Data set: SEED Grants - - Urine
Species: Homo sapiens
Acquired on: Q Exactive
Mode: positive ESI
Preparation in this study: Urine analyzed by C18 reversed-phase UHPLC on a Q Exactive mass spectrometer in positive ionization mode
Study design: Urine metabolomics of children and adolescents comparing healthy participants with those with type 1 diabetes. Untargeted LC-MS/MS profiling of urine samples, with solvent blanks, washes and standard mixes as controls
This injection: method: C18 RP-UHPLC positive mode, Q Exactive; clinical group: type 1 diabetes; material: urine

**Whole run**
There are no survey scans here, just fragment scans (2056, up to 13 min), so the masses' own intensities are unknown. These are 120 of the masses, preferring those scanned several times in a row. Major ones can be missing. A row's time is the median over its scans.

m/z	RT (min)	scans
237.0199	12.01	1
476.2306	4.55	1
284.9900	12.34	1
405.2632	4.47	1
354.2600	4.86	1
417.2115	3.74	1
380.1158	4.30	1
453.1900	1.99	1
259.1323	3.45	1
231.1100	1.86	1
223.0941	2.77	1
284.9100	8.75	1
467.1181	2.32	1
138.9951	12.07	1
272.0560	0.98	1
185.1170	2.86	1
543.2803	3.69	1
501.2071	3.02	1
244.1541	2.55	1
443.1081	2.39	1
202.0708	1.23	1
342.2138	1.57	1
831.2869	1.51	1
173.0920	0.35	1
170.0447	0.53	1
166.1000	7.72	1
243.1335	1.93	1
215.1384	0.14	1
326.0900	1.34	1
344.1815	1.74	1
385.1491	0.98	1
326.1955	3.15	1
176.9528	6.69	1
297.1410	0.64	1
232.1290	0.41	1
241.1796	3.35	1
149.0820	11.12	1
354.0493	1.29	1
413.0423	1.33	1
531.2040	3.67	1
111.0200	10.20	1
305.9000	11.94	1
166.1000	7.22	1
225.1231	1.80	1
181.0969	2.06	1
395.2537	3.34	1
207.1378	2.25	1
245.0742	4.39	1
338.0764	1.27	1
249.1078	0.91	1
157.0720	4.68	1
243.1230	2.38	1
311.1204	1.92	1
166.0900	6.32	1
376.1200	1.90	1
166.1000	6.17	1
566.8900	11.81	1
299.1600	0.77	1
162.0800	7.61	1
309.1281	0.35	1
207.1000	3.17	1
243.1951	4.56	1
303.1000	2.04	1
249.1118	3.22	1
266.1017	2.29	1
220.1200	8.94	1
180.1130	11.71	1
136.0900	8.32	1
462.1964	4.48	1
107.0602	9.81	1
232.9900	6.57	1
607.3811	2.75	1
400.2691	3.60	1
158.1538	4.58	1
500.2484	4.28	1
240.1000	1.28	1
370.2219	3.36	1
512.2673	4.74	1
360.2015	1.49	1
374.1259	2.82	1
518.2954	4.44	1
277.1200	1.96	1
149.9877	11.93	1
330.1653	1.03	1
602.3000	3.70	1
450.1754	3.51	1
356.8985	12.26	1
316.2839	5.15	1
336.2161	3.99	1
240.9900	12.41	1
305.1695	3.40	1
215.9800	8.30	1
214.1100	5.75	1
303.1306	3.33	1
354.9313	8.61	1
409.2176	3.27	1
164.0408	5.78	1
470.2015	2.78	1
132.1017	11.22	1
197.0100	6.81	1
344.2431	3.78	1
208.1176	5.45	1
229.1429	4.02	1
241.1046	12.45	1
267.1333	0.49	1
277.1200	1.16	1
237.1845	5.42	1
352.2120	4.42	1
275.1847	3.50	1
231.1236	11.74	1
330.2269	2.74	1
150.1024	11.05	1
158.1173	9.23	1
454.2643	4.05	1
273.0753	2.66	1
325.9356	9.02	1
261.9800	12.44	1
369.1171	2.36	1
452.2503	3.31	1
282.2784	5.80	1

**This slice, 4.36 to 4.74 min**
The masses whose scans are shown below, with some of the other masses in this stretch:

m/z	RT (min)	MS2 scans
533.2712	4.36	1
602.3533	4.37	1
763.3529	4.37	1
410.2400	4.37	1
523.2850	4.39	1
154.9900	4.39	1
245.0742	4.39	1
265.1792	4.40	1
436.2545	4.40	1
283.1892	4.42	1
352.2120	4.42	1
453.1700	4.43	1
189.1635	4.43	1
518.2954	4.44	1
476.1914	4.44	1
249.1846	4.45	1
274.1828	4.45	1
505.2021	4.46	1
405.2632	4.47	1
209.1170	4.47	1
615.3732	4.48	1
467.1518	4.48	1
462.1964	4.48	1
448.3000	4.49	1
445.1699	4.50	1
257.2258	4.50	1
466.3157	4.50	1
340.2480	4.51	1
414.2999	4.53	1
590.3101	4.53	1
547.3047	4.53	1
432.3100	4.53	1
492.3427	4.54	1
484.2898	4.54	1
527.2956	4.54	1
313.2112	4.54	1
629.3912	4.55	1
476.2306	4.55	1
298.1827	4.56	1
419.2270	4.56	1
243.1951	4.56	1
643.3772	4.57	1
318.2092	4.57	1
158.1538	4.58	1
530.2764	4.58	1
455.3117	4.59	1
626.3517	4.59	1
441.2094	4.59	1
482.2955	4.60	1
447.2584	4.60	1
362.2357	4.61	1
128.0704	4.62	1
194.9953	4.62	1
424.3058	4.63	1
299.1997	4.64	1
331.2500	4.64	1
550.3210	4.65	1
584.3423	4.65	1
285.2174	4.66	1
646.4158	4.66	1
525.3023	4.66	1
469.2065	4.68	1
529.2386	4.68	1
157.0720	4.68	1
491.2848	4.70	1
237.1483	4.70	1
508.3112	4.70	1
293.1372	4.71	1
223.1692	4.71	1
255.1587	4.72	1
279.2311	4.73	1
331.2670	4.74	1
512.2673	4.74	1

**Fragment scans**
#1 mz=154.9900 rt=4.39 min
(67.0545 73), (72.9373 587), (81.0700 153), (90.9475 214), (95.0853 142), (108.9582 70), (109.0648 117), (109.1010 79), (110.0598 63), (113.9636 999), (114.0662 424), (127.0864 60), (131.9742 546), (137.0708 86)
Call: Probably not a sample metabolite as such: iron adduct ion, FeC4H7N2O+.

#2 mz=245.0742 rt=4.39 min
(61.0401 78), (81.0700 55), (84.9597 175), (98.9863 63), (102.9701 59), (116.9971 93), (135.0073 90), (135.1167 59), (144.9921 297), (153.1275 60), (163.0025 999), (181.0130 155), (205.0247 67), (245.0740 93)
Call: Low-mass fragments fit 81.0700 C6H9+.

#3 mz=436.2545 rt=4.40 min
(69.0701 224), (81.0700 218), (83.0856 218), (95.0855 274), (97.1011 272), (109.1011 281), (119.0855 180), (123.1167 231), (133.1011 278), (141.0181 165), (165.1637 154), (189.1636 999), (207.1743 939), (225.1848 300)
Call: Ion C20H38NO9+, likely [M+NH4]+ of C20H34O9; structure open.
Peak formulas, by exact mass: 225.1848 C14H25O2+ | 207.1743 C14H23O+ | 189.1636 C14H21+ | 165.1637 C12H21+ | 141.0181 C6H5O4+ | 133.1011 C10H13+ | 123.1167 C9H15+ | 119.0855 C9H11+ | 109.1011 C8H13+ | 97.1011 C7H13+ | 95.0855 C7H11+ | 83.0856 C6H11+ | 81.0700 C6H9+ | 69.0701 C5H9+

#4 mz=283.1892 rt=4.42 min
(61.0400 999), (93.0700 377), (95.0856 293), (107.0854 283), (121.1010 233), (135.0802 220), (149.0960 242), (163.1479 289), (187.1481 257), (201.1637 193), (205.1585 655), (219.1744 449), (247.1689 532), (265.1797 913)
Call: Ion C16H27O4+, likely [M+H]+ of C16H26O4; structure open.
Peak formulas, by exact mass: 265.1797 C16H25O3+ | 247.1689 C16H23O2+ | 219.1744 C15H23O+ | 205.1585 C14H21O+ | 201.1637 C15H21+ | 187.1481 C14H19+ | 163.1479 C12H19+ | 149.0960 C10H13O+ | 135.0802 C9H11O+ | 121.1010 C9H13+ | 107.0854 C8H11+ | 95.0856 C7H11+ | 93.0700 C7H9+

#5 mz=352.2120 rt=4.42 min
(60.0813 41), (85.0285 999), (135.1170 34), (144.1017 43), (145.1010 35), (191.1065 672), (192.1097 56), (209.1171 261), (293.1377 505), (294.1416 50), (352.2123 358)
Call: Composition C19H30NO5+; not identified further.
Peak formulas, by exact mass: 352.2123 C19H30NO5+ (precursor) | 293.1377 C16H21O5+ | 209.1171 C12H17O3+ | 191.1065 C12H15O2+ | 144.1017 C7H14NO2+ | 85.0285 C4H5O2+ | 60.0813 C3H10N+

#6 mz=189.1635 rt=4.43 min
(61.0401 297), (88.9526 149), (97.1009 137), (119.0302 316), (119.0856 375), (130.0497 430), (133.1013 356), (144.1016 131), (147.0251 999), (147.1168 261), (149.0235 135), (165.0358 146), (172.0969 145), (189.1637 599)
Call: Composition C14H21+; not identified further. A better scan would help confirm this. Some main peaks are unassigned, so the spectrum may be mixed.

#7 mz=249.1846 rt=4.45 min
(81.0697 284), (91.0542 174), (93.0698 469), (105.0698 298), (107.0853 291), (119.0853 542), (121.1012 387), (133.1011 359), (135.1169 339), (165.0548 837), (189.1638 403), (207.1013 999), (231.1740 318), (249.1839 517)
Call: Composition C16H25O2+; not identified further.
Peak formulas, by exact mass: 249.1839 C16H25O2+ (precursor) | 231.1740 C16H23O+ | 189.1638 C14H21+ | 135.1169 C10H15+ | 133.1011 C10H13+ | 121.1012 C9H13+ | 119.0853 C9H11+ | 107.0853 C8H11+ | 105.0698 C8H9+ | 93.0698 C7H9+ | 91.0542 C7H7+ | 81.0697 C6H9+

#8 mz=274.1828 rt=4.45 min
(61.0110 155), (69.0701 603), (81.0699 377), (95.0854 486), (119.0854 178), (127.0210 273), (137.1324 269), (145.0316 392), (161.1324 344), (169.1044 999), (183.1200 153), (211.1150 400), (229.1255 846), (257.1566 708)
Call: Composition C14H28NO2S+; not identified further.
Peak formulas, by exact mass: 257.1566 C14H25O2S+ | 229.1255 C12H21O2S+ | 211.1150 C12H19OS+ | 183.1200 C11H19S+ | 169.1044 C10H17S+ | 161.1324 C12H17+ | 145.0316 C6H9O2S+ | 137.1324 C10H17+ | 127.0210 C6H7OS+ | 119.0854 C9H11+ | 95.0854 C7H11+ | 81.0699 C6H9+ | 69.0701 C5H9+ | 61.0110 C2H5S+

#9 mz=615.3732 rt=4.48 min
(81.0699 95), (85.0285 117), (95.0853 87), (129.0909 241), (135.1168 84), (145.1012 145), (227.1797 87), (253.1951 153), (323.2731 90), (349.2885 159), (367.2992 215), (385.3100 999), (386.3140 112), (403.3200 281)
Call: Ion C32H55O11+, likely [M+H]+ of C32H54O11; structure open.
Peak formulas, by exact mass: 403.3200 C26H43O3+ | 385.3100 C26H41O2+ | 323.2731 C24H35+ | 253.1951 C19H25+ | 227.1797 C17H23+ | 145.1012 C11H13+ | 135.1168 C10H15+ | 129.0909 C7H13O2+ | 95.0853 C7H11+ | 85.0285 C4H5O2+ | 81.0699 C6H9+

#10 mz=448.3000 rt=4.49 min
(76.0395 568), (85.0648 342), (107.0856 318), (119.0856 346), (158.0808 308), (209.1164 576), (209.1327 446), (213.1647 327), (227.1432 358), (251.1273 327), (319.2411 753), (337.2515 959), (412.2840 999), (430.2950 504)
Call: Low-mass fragments fit 119.0856 C9H11+, 107.0856 C8H11+, 85.0648 C5H9O+, 76.0395 C2H6NO2+.

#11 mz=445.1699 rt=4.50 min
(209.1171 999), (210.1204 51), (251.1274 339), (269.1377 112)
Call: Ion C20H29O11+, likely [M+H]+ of C20H28O11; structure open.
Chance of each structure for C20H28O11 [M+H]+: CCCCCc1oc(CCC(=O)OC2OC(C(=O)O)C(O)C(O)C2O)c(C(=O)O)c1C (in silico): 0.11 | other: 0.89
Peak formulas, by exact mass: 269.1377 C14H21O5+ | 251.1274 C14H19O4+ | 209.1171 C12H17O3+

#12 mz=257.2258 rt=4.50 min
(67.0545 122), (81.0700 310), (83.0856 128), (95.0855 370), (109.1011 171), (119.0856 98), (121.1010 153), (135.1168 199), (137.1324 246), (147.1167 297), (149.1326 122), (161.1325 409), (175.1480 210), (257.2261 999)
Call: Composition C19H29+; not identified further.
Peak formulas, by exact mass: 257.2261 C19H29+ (precursor) | 175.1480 C13H19+ | 161.1325 C12H17+ | 149.1326 C11H17+ | 147.1167 C11H15+ | 137.1324 C10H17+ | 135.1168 C10H15+ | 121.1010 C9H13+ | 119.0856 C9H11+ | 109.1011 C8H13+ | 95.0855 C7H11+ | 83.0856 C6H11+ | 81.0700 C6H9+ | 67.0545 C5H7+

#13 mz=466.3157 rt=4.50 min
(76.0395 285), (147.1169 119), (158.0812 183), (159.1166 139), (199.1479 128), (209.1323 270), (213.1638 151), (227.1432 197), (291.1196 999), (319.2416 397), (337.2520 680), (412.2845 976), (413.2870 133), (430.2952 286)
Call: Composition C26H44NO6+; not identified further. Likely class: Steroids and steroid derivatives.
Peak formulas, by exact mass: 430.2952 C26H40NO4+ | 412.2845 C26H38NO3+ | 337.2520 C24H33O+ | 319.2416 C24H31+ | 227.1432 C16H19O+ | 213.1638 C16H21+ | 209.1323 C16H17+ | 199.1479 C15H19+ | 159.1166 C12H15+ | 158.0812 C7H12NO3+ | 147.1169 C11H15+ | 76.0395 C2H6NO2+

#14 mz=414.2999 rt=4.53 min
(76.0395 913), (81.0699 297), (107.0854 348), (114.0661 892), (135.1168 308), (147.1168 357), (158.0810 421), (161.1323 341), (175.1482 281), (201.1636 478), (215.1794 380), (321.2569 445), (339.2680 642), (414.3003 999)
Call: Composition C26H40NO3+; not identified further. May be an in-source fragment.
Peak formulas, by exact mass: 414.3003 C26H40NO3+ (precursor) | 339.2680 C24H35O+ | 321.2569 C24H33+ | 215.1794 C16H23+ | 201.1636 C15H21+ | 175.1482 C13H19+ | 161.1323 C12H17+ | 158.0810 C7H12NO3+ | 147.1168 C11H15+ | 135.1168 C10H15+ | 107.0854 C8H11+ | 81.0699 C6H9+ | 76.0395 C2H6NO2+

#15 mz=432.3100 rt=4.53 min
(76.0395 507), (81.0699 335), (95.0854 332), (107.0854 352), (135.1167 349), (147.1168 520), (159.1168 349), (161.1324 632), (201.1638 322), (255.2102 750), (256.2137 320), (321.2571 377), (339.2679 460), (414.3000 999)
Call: Composition C26H42NO4+; not identified further.
Peak formulas, by exact mass: 414.3000 C26H40NO3+ | 339.2679 C24H35O+ | 321.2571 C24H33+ | 255.2102 C19H27+ | 201.1638 C15H21+ | 161.1324 C12H17+ | 159.1168 C12H15+ | 147.1168 C11H15+ | 135.1167 C10H15+ | 107.0854 C8H11+ | 95.0854 C7H11+ | 81.0699 C6H9+ | 76.0395 C2H6NO2+

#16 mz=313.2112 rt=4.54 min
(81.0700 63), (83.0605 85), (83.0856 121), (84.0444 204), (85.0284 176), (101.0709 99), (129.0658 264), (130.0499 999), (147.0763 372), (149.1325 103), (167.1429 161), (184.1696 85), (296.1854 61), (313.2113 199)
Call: Composition C16H29N2O4+; not identified further.
Peak formulas, by exact mass: 313.2113 C16H29N2O4+ (precursor) | 296.1854 C16H26NO4+ | 184.1696 C11H22NO+ | 167.1429 C11H19O+ | 149.1325 C11H17+ | 147.0763 C5H11N2O3+ | 130.0499 C5H8NO3+ | 129.0658 C5H9N2O2+ | 101.0709 C4H9N2O+ | 85.0284 C4H5O2+ | 84.0444 C4H6NO+ | 83.0856 C6H11+ | 83.0605 C4H7N2+ | 81.0700 C6H9+

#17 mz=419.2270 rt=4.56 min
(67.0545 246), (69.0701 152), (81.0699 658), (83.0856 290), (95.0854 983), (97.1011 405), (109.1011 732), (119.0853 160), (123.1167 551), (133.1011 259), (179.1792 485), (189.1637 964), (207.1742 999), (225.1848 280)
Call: Ion C20H35O9+, likely [M+H]+ of C20H34O9; structure open.
Peak formulas, by exact mass: 225.1848 C14H25O2+ | 207.1742 C14H23O+ | 189.1637 C14H21+ | 179.1792 C13H23+ | 133.1011 C10H13+ | 123.1167 C9H15+ | 119.0853 C9H11+ | 109.1011 C8H13+ | 97.1011 C7H13+ | 95.0854 C7H11+ | 83.0856 C6H11+ | 81.0699 C6H9+ | 69.0701 C5H9+ | 67.0545 C5H7+

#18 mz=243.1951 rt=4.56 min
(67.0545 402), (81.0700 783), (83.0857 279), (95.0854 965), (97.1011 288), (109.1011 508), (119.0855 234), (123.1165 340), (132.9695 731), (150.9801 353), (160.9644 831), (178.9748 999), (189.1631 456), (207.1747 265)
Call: Tentative composition C14H27O3+.
Peak formulas, by exact mass: 207.1747 C14H23O+ | 189.1631 C14H21+ | 123.1165 C9H15+ | 119.0855 C9H11+ | 109.1011 C8H13+ | 97.1011 C7H13+ | 95.0854 C7H11+ | 83.0857 C6H11+ | 81.0700 C6H9+ | 67.0545 C5H7+

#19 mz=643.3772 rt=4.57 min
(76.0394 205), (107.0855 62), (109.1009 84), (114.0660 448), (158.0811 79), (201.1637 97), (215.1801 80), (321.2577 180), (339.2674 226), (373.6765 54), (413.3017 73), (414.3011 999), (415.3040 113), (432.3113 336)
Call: Low-mass fragments fit 158.0811 C7H12NO3+, 114.0660 C4H8N3O+, 109.1009 C8H13+, 107.0855 C8H11+, 76.0394 C2H6NO2+.

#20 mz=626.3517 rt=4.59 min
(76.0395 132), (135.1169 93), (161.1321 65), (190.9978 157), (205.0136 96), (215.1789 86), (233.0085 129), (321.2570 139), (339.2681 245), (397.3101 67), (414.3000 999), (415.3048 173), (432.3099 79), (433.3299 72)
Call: Ion C32H52NO11+, likely [M+H]+ of C32H51NO11; structure open.
Chance of each structure for C32H51NO11 [M+H]+: Glycochenodeoxycholic acid 3-glucuronide, CC(CCC(=O)NCC(=O)O)C1CCC2C3C(O)CC4CC(OC5OC(C(=O)O)C(O)C(O)C5O)CCC4(C)C3CCC12C: 0.17 | CC(CCC(=O)NCC(=O)O)C1CCC2C3CCC4CC(OC5OC(C(=O)O)C(O)C(O)C5O)CCC4(C)C3CC(O)C12C (in silico): 0.12 | other: 0.71
Peak formulas, by exact mass: 433.3299 C27H45O4+ | 432.3099 C26H42NO4+ | 414.3000 C26H40NO3+ | 397.3101 C27H41O2+ | 339.2681 C24H35O+ | 321.2570 C24H33+ | 215.1789 C16H23+ | 161.1321 C12H17+ | 135.1169 C10H15+ | 76.0395 C2H6NO2+

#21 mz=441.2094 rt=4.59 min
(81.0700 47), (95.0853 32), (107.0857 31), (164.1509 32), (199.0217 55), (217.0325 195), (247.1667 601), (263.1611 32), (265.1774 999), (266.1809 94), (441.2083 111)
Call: Elutes with scan 17, and the two masses fit one molecule, C20H34O9, as [M+H]+ there and [M+Na]+ here. The ion is then C20H34NaO9+.
Peak formulas, by exact mass: 441.2083 C20H34NaO9+ (precursor) | 265.1774 C14H26NaO3+ | 247.1667 C14H24NaO2+ | 217.0325 C6H10NaO7+ | 199.0217 C6H8NaO6+ | 81.0700 C6H9+

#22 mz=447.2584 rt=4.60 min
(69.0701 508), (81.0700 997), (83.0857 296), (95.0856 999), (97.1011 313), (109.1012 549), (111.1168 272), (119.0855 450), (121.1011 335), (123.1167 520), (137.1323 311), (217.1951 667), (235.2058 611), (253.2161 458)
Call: Tentative composition C22H39O9+.
Peak formulas, by exact mass: 253.2161 C16H29O2+ | 235.2058 C16H27O+ | 217.1951 C16H25+ | 137.1323 C10H17+ | 123.1167 C9H15+ | 121.1011 C9H13+ | 119.0855 C9H11+ | 111.1168 C8H15+ | 109.1012 C8H13+ | 97.1011 C7H13+ | 95.0856 C7H11+ | 83.0857 C6H11+ | 81.0700 C6H9+ | 69.0701 C5H9+

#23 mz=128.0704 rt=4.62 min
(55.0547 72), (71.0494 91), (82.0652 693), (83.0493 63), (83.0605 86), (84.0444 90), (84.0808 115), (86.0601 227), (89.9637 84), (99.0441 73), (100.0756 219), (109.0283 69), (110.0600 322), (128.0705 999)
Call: Composition C6H10NO2+; not identified further.
Peak formulas, by exact mass: 128.0705 C6H10NO2+ (precursor) | 110.0600 C6H8NO+ | 100.0756 C5H10NO+ | 99.0441 C5H7O2+ | 86.0601 C4H8NO+ | 84.0808 C5H10N+ | 84.0444 C4H6NO+ | 83.0493 C5H7O+ | 82.0652 C5H8N+ | 71.0494 C4H7O+ | 55.0547 C4H7+

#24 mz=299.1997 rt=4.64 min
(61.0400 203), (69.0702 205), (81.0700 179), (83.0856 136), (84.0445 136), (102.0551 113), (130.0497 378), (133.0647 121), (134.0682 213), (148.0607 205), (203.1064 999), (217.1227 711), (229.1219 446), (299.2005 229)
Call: Tentative composition C20H27O2+.
Peak formulas, by exact mass: 299.2005 C20H27O2+ (precursor) | 229.1219 C15H17O2+ | 217.1227 C14H17O2+ | 203.1064 C13H15O2+ | 133.0647 C9H9O+ | 83.0856 C6H11+ | 81.0700 C6H9+ | 69.0702 C5H9+

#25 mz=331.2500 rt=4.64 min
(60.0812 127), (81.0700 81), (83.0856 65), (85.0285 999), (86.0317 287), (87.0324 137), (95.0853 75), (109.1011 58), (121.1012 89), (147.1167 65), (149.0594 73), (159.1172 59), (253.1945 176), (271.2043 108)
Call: Low-mass fragments fit 121.1012 C9H13+, 109.1011 C8H13+, 95.0853 C7H11+, 85.0285 C4H5O2+, 83.0856 C6H11+, 81.0700 C6H9+, 60.0812 C3H10N+.

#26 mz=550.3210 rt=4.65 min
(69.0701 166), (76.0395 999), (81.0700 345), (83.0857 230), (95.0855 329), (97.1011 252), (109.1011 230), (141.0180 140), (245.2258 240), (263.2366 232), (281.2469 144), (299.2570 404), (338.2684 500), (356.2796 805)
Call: Tentative composition C26H48NO11+.
Peak formulas, by exact mass: 356.2796 C20H38NO4+ | 338.2684 C20H36NO3+ | 299.2570 C18H35O3+ | 281.2469 C18H33O2+ | 263.2366 C18H31O+ | 245.2258 C18H29+ | 141.0180 C6H5O4+ | 109.1011 C8H13+ | 97.1011 C7H13+ | 95.0855 C7H11+ | 83.0857 C6H11+ | 81.0700 C6H9+ | 76.0395 C2H6NO2+ | 69.0701 C5H9+

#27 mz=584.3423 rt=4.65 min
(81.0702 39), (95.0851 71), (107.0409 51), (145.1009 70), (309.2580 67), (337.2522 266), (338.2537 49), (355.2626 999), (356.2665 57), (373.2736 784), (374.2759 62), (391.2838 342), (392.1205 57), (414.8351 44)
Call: Ion C30H50NO10+, likely [M+NH4]+ of C30H46O10; structure open.
Peak formulas, by exact mass: 391.2838 C24H39O4+ | 373.2736 C24H37O3+ | 355.2626 C24H35O2+ | 309.2580 C23H33+ | 145.1009 C11H13+ | 95.0851 C7H11+

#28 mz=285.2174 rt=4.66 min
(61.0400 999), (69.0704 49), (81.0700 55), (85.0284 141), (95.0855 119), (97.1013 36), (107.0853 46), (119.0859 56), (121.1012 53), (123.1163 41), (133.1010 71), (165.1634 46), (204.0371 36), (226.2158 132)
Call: Formula candidates: C15H29N2O3+, score 0.57. Top candidate: [M+H]+ of C15H28N2O3. If C15H29N2O3+: fragments: 226.2158 C14H28NO+, 165.1634 C12H21+, 133.1010 C10H13+, 123.1163 C9H15+, 121.1012 C9H13+, 119.0859 C9H11+, 107.0853 C8H11+, 95.0855 C7H11+, 85.0284 C4H5O2+, 81.0700 C6H9+, 69.0704 C5H9+.

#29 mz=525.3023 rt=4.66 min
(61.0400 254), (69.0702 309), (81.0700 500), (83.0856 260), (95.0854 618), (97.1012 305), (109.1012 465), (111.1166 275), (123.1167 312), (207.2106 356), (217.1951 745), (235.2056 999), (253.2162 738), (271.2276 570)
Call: Low-mass fragments fit 123.1167 C9H15+, 111.1166 C8H15+, 109.1012 C8H13+, 97.1012 C7H13+, 95.0854 C7H11+, 83.0856 C6H11+, 81.0700 C6H9+, 69.0702 C5H9+. Formula candidates: C32H45O4S+, score 0.24; C26H46NaO9+, score 0.10.

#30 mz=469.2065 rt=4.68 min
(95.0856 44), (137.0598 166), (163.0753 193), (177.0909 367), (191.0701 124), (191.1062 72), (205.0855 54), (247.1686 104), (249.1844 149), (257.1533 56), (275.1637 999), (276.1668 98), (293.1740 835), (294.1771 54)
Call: Ion C23H33O10+, likely [M+H]+ of C23H32O10; structure open.
Chance of each structure for C23H32O10 [M+H]+: COc1cc(OC2OC(C(=O)O)C(O)C(O)C2O)cc2c1C(=O)OC(C)CCCCCCC2 (in silico): 0.13 | other: 0.87
Peak formulas, by exact mass: 293.1740 C17H25O4+ | 275.1637 C17H23O3+ | 257.1533 C17H21O2+ | 249.1844 C16H25O2+ | 247.1686 C16H23O2+ | 205.0855 C12H13O3+ | 191.1062 C12H15O2+ | 191.0701 C11H11O3+ | 177.0909 C11H13O2+ | 163.0753 C10H11O2+ | 137.0598 C8H9O2+ | 95.0856 C7H11+

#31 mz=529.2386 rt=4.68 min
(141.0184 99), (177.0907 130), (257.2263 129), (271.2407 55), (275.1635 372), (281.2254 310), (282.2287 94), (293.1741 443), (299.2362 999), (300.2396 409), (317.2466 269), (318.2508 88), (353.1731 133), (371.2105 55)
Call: Low-mass fragments fit 141.0184 C6H5O4+. Formula candidates: C24H37N2O11+, score 0.40.

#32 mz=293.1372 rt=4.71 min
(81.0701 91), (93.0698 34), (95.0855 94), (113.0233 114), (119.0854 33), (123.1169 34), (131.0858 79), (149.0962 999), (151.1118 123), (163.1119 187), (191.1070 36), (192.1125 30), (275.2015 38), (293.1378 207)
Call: Tentative composition C16H21O5+.
Peak formulas, by exact mass: 293.1378 C16H21O5+ (precursor) | 163.1119 C11H15O+ | 151.1118 C10H15O+ | 149.0962 C10H13O+ | 131.0858 C10H11+ | 113.0233 C5H5O3+ | 95.0855 C7H11+ | 81.0701 C6H9+

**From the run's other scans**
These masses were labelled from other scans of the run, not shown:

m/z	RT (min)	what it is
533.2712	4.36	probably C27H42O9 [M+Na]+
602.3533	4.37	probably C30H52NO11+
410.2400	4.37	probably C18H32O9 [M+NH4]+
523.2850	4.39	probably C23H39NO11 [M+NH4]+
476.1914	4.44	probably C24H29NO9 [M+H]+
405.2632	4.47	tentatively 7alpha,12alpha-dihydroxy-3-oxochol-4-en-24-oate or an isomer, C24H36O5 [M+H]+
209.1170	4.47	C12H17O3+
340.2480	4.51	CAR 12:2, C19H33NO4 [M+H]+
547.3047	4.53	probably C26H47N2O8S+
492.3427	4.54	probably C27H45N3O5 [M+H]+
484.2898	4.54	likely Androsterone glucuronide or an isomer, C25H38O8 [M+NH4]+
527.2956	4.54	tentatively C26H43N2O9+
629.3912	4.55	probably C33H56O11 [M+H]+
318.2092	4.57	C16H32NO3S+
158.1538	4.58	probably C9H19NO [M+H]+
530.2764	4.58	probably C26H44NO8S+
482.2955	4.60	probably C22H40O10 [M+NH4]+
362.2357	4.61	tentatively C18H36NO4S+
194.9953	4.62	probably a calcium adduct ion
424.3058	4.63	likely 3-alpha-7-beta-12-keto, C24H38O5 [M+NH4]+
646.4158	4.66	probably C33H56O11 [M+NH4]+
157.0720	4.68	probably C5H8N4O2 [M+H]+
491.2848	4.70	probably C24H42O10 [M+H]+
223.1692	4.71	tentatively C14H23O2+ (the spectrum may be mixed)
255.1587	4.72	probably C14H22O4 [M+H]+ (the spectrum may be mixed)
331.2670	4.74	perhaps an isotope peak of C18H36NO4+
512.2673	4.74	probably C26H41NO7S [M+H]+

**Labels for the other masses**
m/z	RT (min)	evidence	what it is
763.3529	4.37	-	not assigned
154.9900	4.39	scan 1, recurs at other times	probably an iron adduct ion (perhaps background, or a peak's tail)
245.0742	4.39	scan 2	not assigned
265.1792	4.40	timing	probably [M+H-H2O]+ of the molecule that gives 283.1892 (C16H26O4)
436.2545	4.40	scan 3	probably C20H34O9 [M+NH4]+
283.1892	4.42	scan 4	probably C16H26O4 [M+H]+
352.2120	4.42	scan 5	C19H30NO5+
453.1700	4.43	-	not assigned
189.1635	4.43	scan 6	probably C14H21+ (the spectrum may be mixed)
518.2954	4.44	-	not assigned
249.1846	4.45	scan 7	C16H25O2+
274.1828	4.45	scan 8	C14H28NO2S+
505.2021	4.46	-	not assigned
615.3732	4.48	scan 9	probably C32H54O11 [M+H]+
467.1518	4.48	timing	probably [M+Na]+ of the molecule that gives 445.1699 (C20H28O11)
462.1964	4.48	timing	probably [M+NH4]+ of the molecule that gives 445.1699 (C20H28O11)
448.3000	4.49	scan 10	not assigned
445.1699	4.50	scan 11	probably C20H28O11 [M+H]+
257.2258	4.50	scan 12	C19H29+
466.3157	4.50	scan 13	C26H44NO6+
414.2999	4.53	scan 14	C26H40NO3+
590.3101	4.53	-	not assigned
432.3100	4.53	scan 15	C26H42NO4+
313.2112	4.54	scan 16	C16H29N2O4+
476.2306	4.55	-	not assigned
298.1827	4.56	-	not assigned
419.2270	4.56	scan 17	probably C20H34O9 [M+H]+
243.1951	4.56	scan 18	tentatively C14H27O3+
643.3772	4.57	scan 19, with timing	probably [M+NH4]+ of the molecule that gives 626.3517 (C32H51NO11)
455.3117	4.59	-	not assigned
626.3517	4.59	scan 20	probably C32H51NO11 [M+H]+
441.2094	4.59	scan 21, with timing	probably [M+Na]+ of the molecule that gives 419.2270 (C20H34O9)
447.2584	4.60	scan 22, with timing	probably [M+H-H2O]+ of the molecule that gives 482.2955 (C22H40O10)
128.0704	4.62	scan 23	C6H10NO2+
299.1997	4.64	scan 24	tentatively C20H27O2+
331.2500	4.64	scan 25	not assigned
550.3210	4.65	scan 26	tentatively C26H48NO11+
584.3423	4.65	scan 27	probably C30H46O10 [M+NH4]+
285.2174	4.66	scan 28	not assigned
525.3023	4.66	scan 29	not assigned
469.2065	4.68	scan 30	probably C23H32O10 [M+H]+
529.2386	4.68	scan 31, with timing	probably [M+K]+ of the molecule that gives 491.2848 (C24H42O10)
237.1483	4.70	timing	probably [M+H-H2O]+ of the molecule that gives 255.1587 (C14H22O4)
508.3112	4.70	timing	probably [M+NH4]+ of the molecule that gives 491.2848 (C24H42O10)
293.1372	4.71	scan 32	tentatively C16H21O5+
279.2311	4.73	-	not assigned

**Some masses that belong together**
- At 4.42 min, 2 masses probably come from one molecule, C16H26O4: 283.1892 [M+H]+ and 265.1792 [M+H-H2O]+.
- At 4.50 min, 3 masses probably come from one molecule, C20H28O11: 445.1699 [M+H]+, 467.1518 [M+Na]+ and 462.1964 [M+NH4]+.
- At 4.56 min, 2 masses probably come from one molecule, C20H34O9: 419.2270 [M+H]+ and 441.2094 [M+Na]+.
- At 4.59 min, 2 masses probably come from one molecule, C32H51NO11: 626.3517 [M+H]+ and 643.3772 [M+NH4]+.
- At 4.60 min, 2 masses probably come from one molecule, C22H40O10: 482.2955 [M+NH4]+ and 447.2584 [M+H-H2O]+.
- At 4.70 min, 3 masses probably come from one molecule, C24H42O10: 491.2848 [M+H]+, 508.3112 [M+NH4]+ and 529.2386 [M+K]+.
- At 4.72 min, 2 masses probably come from one molecule, C14H22O4: 255.1587 [M+H]+ and 237.1483 [M+H-H2O]+.